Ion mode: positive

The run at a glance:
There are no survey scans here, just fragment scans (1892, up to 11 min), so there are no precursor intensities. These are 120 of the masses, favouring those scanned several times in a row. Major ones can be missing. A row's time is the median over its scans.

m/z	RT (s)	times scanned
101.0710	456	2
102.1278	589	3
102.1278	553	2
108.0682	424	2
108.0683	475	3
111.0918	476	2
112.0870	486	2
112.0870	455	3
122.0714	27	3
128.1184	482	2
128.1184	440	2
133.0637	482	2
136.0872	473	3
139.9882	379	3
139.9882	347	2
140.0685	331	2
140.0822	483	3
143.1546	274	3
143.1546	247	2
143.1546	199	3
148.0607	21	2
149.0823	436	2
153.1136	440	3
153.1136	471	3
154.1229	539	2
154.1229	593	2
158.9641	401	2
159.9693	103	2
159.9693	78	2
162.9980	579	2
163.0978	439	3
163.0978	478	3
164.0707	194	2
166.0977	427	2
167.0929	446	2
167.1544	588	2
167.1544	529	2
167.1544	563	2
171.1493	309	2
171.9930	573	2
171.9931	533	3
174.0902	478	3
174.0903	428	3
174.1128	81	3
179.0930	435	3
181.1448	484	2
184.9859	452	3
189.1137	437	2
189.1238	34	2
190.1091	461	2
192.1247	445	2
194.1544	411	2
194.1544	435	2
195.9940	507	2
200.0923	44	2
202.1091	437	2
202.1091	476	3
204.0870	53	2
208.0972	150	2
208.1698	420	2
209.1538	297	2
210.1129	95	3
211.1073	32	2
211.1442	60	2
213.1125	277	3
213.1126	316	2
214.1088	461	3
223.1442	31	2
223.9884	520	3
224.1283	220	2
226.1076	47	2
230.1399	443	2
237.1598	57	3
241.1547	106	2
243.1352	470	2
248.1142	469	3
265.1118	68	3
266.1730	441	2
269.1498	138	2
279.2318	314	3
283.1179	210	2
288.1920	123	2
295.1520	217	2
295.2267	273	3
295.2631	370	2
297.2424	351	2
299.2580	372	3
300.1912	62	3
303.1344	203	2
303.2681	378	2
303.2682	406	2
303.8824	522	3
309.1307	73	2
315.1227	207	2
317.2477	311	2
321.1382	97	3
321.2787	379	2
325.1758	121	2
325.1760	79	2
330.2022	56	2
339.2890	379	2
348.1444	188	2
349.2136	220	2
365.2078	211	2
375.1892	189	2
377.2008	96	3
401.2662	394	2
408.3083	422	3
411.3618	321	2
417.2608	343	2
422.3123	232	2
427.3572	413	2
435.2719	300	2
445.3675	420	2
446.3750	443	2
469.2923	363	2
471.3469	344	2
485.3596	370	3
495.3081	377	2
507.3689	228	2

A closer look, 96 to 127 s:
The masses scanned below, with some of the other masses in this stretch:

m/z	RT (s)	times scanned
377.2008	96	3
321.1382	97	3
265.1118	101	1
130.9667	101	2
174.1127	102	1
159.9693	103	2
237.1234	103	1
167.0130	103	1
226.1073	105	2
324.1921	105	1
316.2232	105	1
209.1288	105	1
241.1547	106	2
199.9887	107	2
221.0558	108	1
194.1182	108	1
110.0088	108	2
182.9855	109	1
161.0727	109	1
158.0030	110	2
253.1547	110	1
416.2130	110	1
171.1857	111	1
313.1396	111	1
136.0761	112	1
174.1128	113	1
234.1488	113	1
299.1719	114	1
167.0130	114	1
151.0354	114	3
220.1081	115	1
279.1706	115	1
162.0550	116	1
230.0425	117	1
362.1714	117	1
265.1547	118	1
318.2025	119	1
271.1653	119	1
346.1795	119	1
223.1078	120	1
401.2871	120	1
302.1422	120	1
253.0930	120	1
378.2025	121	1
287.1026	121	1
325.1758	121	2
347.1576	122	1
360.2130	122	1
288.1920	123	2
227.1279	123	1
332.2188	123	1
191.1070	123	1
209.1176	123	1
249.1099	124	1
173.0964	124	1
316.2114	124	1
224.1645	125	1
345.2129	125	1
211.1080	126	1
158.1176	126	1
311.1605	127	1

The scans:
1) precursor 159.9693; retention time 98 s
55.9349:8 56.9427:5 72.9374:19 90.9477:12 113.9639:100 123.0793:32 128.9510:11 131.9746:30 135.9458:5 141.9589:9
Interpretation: Likely inorganic or metal-containing ion.

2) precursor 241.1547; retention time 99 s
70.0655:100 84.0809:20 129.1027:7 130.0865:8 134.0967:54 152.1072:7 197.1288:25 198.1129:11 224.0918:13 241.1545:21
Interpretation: Likely formula C12H20N2O3 ([M+H]+, ion C12H21N2O3+). Class: Carboxylic acids and derivatives.
Peaks:
  70.0655 = C4H8N+
  84.0809 = C5H10N+
  129.1027 = C6H13N2O+
  130.0865 = C6H12NO2+
  134.0967 = C9H12N+
  152.1072 = C9H14NO+ (loss of C3H7NO2)
  197.1288 = C10H17N2O2+ (loss of C2H4O)
  198.1129 = C10H16NO3+ (loss of C2H5N)
  241.1545 = C12H21N2O3+ precursor
Candidates for C12H20N2O3 [M+H]+, with the chance of each:
  O=C(NC1(C(=O)O)CCCCC1)C1CCCN1: 19%
  6-amino-2-(hex-5-ynoylamino)hexanoic acid, C#CCCCC(=O)NC(CCCCN)C(=O)O: 12%
  O=C(CC1CCCN1)NC1(C(=O)O)CCCC1: 3%
  not listed: 66%

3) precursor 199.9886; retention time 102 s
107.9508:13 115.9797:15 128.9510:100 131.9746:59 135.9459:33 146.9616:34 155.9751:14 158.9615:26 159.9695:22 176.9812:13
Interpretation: Likely inorganic or metal-containing ion.

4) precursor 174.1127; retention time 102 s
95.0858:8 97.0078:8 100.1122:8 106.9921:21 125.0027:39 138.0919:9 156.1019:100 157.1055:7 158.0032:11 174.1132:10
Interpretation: Likely formula C8H15NO3 ([M+H]+, ion C8H16NO3+).
Peaks:
  95.0858 = C7H11+ (loss of CH5NO3)
  100.1122 = C6H14N+ (loss of C2H2O3)
  138.0919 = C8H12NO+ (loss of 2 H2O)
  156.1019 = C8H14NO2+ (loss of H2O)
  174.1132 = C8H16NO3+ precursor
Candidates for C8H15NO3 [M+H]+, with the chance of each:
  8-amino-3-oxooctanoic acid, NCCCCCC(=O)CC(=O)O: 10%
  not listed: 90%

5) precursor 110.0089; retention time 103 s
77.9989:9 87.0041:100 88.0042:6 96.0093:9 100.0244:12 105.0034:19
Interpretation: Reads as magnesium adduct ion (MgC3H4NO2+).

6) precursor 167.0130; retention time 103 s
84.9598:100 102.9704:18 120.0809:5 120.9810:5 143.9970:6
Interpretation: Likely inorganic or metal-containing ion.

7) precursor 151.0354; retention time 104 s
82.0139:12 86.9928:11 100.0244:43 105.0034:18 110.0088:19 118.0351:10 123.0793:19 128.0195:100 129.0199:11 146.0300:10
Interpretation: Reads as magnesium adduct ion (MgC5H7N2O2+).

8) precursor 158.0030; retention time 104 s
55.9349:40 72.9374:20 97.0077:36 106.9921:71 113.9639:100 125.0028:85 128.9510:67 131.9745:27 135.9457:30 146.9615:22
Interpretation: Likely inorganic or metal-containing ion. A better scan would help confirm this.

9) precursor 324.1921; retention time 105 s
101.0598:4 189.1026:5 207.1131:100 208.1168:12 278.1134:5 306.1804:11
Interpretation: Ion formula probably C16H26N3O4+.
Peaks:
  101.0598 = C5H9O2+
  189.1026 = C11H13N2O+
  207.1131 = C11H15N2O2+

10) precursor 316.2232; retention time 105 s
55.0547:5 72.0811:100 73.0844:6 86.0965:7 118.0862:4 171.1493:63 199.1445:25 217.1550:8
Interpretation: [M+H]+ of C15H29N3O4; probably CC(C)C(N)C(=O)NC(C(=O)NC(C(=O)O)C(C)C)C(C)C or a near isomer. Class: Polypeptides.
Peaks:
  55.0547 = C4H7+
  72.0811 = C4H10N+
  86.0965 = C5H12N+
  118.0862 = C5H12NO2+
  171.1493 = C9H19N2O+
  199.1445 = C10H19N2O2+
  217.1550 = C10H21N2O3+ (loss of C5H9NO)

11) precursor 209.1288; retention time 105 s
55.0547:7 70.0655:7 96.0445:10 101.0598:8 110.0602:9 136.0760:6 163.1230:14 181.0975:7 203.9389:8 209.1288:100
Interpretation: Ion formula probably C11H17N2O2+.
Peaks:
  55.0547 = C4H7+
  70.0655 = C4H8N+
  96.0445 = C5H6NO+
  101.0598 = C5H9O2+
  110.0602 = C6H8NO+ (loss of C5H9NO)
  136.0760 = C8H10NO+ (loss of C3H7NO)
  163.1230 = C10H15N2+ (loss of CH2O2)
  181.0975 = C9H13N2O2+ (loss of C2H4)
  209.1288 = C11H17N2O2+ precursor

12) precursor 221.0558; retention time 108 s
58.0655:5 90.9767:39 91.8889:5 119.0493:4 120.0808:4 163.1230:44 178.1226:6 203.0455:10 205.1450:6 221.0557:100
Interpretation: Losses from the precursor: H2O to 203.0455.

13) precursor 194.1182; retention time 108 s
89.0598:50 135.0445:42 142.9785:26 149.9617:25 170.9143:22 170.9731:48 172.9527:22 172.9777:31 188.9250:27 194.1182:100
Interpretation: Ion formula probably C11H16NO2+. This spectrum alone may not be enough to confirm it. Some main peaks are unassigned, so the spectrum may be mixed.

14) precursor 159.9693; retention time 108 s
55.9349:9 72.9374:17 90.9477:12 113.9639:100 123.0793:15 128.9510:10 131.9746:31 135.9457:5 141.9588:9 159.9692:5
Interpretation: Likely inorganic or metal-containing ion.

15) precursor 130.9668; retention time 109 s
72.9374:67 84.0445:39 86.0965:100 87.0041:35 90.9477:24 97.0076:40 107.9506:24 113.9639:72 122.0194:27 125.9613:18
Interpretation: Reads as iron adduct ion (FeC2H5NO2+).

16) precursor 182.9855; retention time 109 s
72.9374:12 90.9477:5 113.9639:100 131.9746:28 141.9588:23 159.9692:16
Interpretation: Likely inorganic or metal-containing ion.

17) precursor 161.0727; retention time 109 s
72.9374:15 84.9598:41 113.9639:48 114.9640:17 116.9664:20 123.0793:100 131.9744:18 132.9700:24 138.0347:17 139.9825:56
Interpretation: Not annotated.

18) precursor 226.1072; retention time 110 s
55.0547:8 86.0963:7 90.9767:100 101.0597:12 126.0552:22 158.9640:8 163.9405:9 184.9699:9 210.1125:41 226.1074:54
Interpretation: Ion formula probably C11H16NO4+.

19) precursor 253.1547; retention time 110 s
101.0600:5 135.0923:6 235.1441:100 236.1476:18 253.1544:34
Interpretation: Likely formula C13H20N2O3 ([M+H]+, ion C13H21N2O3+).
Peaks:
  101.0600 = C5H9O2+
  135.0923 = C8H11N2+
  235.1441 = C13H19N2O2+ (loss of H2O)
  253.1544 = C13H21N2O3+ precursor

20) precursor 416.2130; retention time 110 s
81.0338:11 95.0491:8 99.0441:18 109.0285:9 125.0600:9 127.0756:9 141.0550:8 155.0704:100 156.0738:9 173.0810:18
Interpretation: Likely formula C16H30O11 ([M+NH4]+, ion C16H34NO11+). Class: Organooxygen compounds.
Peaks:
  81.0338 = C5H5O+
  95.0491 = C6H7O+
  99.0441 = C5H7O2+
  109.0285 = C6H5O2+
  125.0600 = C7H9O2+
  127.0756 = C7H11O2+
  141.0550 = C7H9O3+
  155.0704 = C8H11O3+
  173.0810 = C8H13O4+

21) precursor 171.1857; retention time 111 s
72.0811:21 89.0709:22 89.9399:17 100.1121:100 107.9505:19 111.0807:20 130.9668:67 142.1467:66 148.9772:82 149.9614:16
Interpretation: Likely formula C10H22N2 ([M+H]+, ion C10H23N2+). Some main peaks are unassigned, so the spectrum may be mixed.

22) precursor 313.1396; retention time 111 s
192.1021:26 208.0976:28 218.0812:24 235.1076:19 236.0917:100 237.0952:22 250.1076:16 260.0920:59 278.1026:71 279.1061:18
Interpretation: Likely formula C14H20N2O6 ([M+H]+, ion C14H21N2O6+).
Peaks:
  192.1021 = C11H14NO2+
  208.0976 = C11H14NO3+
  218.0812 = C12H12NO3+
  235.1076 = C12H15N2O3+ (loss of C2H6O3)
  236.0917 = C12H14NO4+ (loss of C2H7NO2)
  250.1076 = C13H16NO4+ (loss of CH5NO2)
  260.0920 = C14H14NO4+ (loss of 2 H2O + NH3)
  278.1026 = C14H16NO5+ (loss of H2O + NH3)

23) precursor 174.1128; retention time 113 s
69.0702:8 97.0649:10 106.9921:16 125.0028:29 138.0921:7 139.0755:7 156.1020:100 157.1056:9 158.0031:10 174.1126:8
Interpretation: Likely formula C8H15NO3 ([M+H]+, ion C8H16NO3+).
Peaks:
  69.0702 = C5H9+
  97.0649 = C6H9O+ (loss of C2H7NO2)
  138.0921 = C8H12NO+ (loss of 2 H2O)
  139.0755 = C8H11O2+ (loss of H2O + NH3)
  156.1020 = C8H14NO2+ (loss of H2O)
  174.1126 = C8H16NO3+ precursor
Candidates for C8H15NO3 [M+H]+, with the chance of each:
  8-amino-3-oxooctanoic acid, NCCCCCC(=O)CC(=O)O: 10%
  not listed: 90%

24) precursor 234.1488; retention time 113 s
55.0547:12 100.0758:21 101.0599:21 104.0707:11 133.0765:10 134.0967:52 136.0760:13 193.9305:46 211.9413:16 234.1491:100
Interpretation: Ion formula probably C14H20NO2+.
Peaks:
  55.0547 = C4H7+
  100.0758 = C5H10NO+
  101.0599 = C5H9O2+
  104.0707 = C4H10NO2+
  134.0967 = C9H12N+
  136.0760 = C8H10NO+ (loss of C6H10O)
  234.1491 = C14H20NO2+ precursor

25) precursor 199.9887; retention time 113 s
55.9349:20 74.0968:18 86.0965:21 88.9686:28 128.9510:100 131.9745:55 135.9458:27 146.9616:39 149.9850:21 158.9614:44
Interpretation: Likely inorganic or metal-containing ion.

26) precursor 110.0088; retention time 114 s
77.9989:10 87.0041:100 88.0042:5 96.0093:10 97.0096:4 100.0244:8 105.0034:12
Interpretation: Reads as magnesium adduct ion (MgC3H4NO2+).

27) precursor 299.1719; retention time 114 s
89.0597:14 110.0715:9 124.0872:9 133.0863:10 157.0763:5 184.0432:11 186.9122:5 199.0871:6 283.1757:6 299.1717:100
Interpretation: Ion formula probably C13H23N4O4+. This spectrum alone may not be enough to confirm it.
Peaks:
  89.0597 = C4H9O2+
  110.0715 = C5H8N3+
  124.0872 = C6H10N3+
  133.0863 = C6H13O3+
  157.0763 = C10H9N2+
  199.0871 = C12H11N2O+
  299.1717 = C13H23N4O4+ precursor

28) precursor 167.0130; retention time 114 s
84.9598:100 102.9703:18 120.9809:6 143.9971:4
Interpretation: Likely inorganic or metal-containing ion.

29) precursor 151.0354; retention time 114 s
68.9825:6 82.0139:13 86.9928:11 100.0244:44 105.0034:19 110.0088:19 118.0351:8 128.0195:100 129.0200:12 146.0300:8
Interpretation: Reads as magnesium adduct ion (MgC5H7N2O2+).

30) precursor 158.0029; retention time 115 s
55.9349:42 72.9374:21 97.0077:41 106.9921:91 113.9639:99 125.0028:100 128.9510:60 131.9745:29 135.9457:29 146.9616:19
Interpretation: Reads as iron adduct ion (FeC5H10O2+). A better scan would help confirm this.

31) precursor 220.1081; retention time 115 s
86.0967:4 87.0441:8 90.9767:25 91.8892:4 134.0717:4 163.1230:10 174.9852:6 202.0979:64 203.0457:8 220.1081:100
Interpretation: [M+H]+ of C11H13N3O2; best candidate, uncertain: 4-(1H-benzimidazol-2-ylamino)butanoic acid, O=C(O)CCCNc1nc2ccccc2[nH]1.
Peaks:
  87.0441 = C4H7O2+
  134.0717 = C7H8N3+ (loss of C4H6O2)
  202.0979 = C11H12N3O+ (loss of H2O)
  220.1081 = C11H14N3O2+ precursor
Candidates for C11H13N3O2 [M+H]+, with the chance of each:
  4-(1H-benzimidazol-2-ylamino)butanoic acid, O=C(O)CCCNc1nc2ccccc2[nH]1: 60%
  not listed: 40%

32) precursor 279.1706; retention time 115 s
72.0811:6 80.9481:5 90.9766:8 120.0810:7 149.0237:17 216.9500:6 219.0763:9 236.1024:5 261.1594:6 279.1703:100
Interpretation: Ion formula probably C15H23N2O3+.

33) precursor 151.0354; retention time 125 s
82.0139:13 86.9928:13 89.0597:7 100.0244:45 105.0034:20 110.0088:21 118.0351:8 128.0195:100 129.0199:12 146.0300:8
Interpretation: Reads as magnesium adduct ion (MgC5H7N2O2+).

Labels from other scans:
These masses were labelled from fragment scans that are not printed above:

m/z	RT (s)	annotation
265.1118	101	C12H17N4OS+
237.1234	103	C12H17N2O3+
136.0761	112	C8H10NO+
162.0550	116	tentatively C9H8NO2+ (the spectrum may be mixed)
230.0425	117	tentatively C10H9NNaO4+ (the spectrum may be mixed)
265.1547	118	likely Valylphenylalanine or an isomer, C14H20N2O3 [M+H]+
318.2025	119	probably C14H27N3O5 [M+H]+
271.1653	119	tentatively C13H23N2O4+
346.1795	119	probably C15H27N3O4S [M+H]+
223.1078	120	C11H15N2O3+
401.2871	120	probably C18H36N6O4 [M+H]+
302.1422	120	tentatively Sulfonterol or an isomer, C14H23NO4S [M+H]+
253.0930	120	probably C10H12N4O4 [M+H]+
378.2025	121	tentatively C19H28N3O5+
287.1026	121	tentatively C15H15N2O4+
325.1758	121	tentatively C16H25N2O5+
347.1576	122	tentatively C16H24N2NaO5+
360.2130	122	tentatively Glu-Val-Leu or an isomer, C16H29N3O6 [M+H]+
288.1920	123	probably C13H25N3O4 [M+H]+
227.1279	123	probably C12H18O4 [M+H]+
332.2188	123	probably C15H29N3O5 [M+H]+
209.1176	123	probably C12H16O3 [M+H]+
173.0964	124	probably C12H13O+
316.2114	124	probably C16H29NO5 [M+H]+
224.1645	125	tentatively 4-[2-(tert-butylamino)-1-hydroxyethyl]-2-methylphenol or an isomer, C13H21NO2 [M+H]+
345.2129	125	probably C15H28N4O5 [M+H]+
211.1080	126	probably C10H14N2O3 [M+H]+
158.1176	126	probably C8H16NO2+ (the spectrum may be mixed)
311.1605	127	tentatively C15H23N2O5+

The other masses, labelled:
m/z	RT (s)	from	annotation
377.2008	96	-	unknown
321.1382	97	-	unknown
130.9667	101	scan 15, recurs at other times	probably an iron adduct ion (perhaps background, or a peak's tail)
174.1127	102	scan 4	probably C8H15NO3 [M+H]+
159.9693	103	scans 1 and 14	probably an inorganic or metal-containing ion
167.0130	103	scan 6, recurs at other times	probably an inorganic or metal-containing ion (perhaps background, or a peak's tail)
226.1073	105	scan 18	tentatively C11H16NO4+
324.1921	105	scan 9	tentatively C16H26N3O4+
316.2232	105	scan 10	likely CC(C)C(N)C(=O)NC(C(=O)NC(C(=O)O)C(C)C)C(C)C or an isomer, C15H29N3O4 [M+H]+
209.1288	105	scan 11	tentatively C11H17N2O2+
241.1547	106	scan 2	probably C12H20N2O3 [M+H]+
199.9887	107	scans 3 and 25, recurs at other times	probably an inorganic or metal-containing ion (perhaps background, or a peak's tail)
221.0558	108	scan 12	unknown
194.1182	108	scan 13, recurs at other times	tentatively C11H16NO2+ (the spectrum may be mixed) (perhaps background, or a peak's tail)
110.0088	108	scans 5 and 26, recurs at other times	probably a magnesium adduct ion (perhaps background, or a peak's tail)
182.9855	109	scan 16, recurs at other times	probably an inorganic or metal-containing ion (perhaps background, or a peak's tail)
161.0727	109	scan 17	unknown
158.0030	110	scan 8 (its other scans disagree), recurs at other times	probably an inorganic or metal-containing ion (perhaps background, or a peak's tail)
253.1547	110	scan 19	probably C13H20N2O3 [M+H]+
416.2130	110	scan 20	probably C16H30O11 [M+NH4]+
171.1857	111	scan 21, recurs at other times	probably C10H22N2 [M+H]+ (the spectrum may be mixed) (perhaps background, or a peak's tail)
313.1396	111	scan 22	probably C14H20N2O6 [M+H]+
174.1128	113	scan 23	probably C8H15NO3 [M+H]+
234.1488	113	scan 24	tentatively C14H20NO2+
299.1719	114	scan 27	tentatively C13H23N4O4+
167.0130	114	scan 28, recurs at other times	probably an inorganic or metal-containing ion (perhaps background, or a peak's tail)
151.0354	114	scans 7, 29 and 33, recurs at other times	probably a magnesium adduct ion (perhaps background, or a peak's tail)
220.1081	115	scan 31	tentatively 4-(1H-benzimidazol-2-ylamino)butanoic acid, C11H13N3O2 [M+H]+
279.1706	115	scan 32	tentatively C15H23N2O3+
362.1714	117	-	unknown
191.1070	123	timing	probably [M+H-2H2O]+ of the molecule that gives 227.1279 (C12H18O4)
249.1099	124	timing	probably [M+Na]+ of the molecule that gives 227.1279 (C12H18O4)

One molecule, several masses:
- At 123 s, 3 masses probably come from one molecule, C12H18O4: 227.1279 [M+H]+, 249.1099 [M+Na]+ and 191.1070 [M+H-2H2O]+.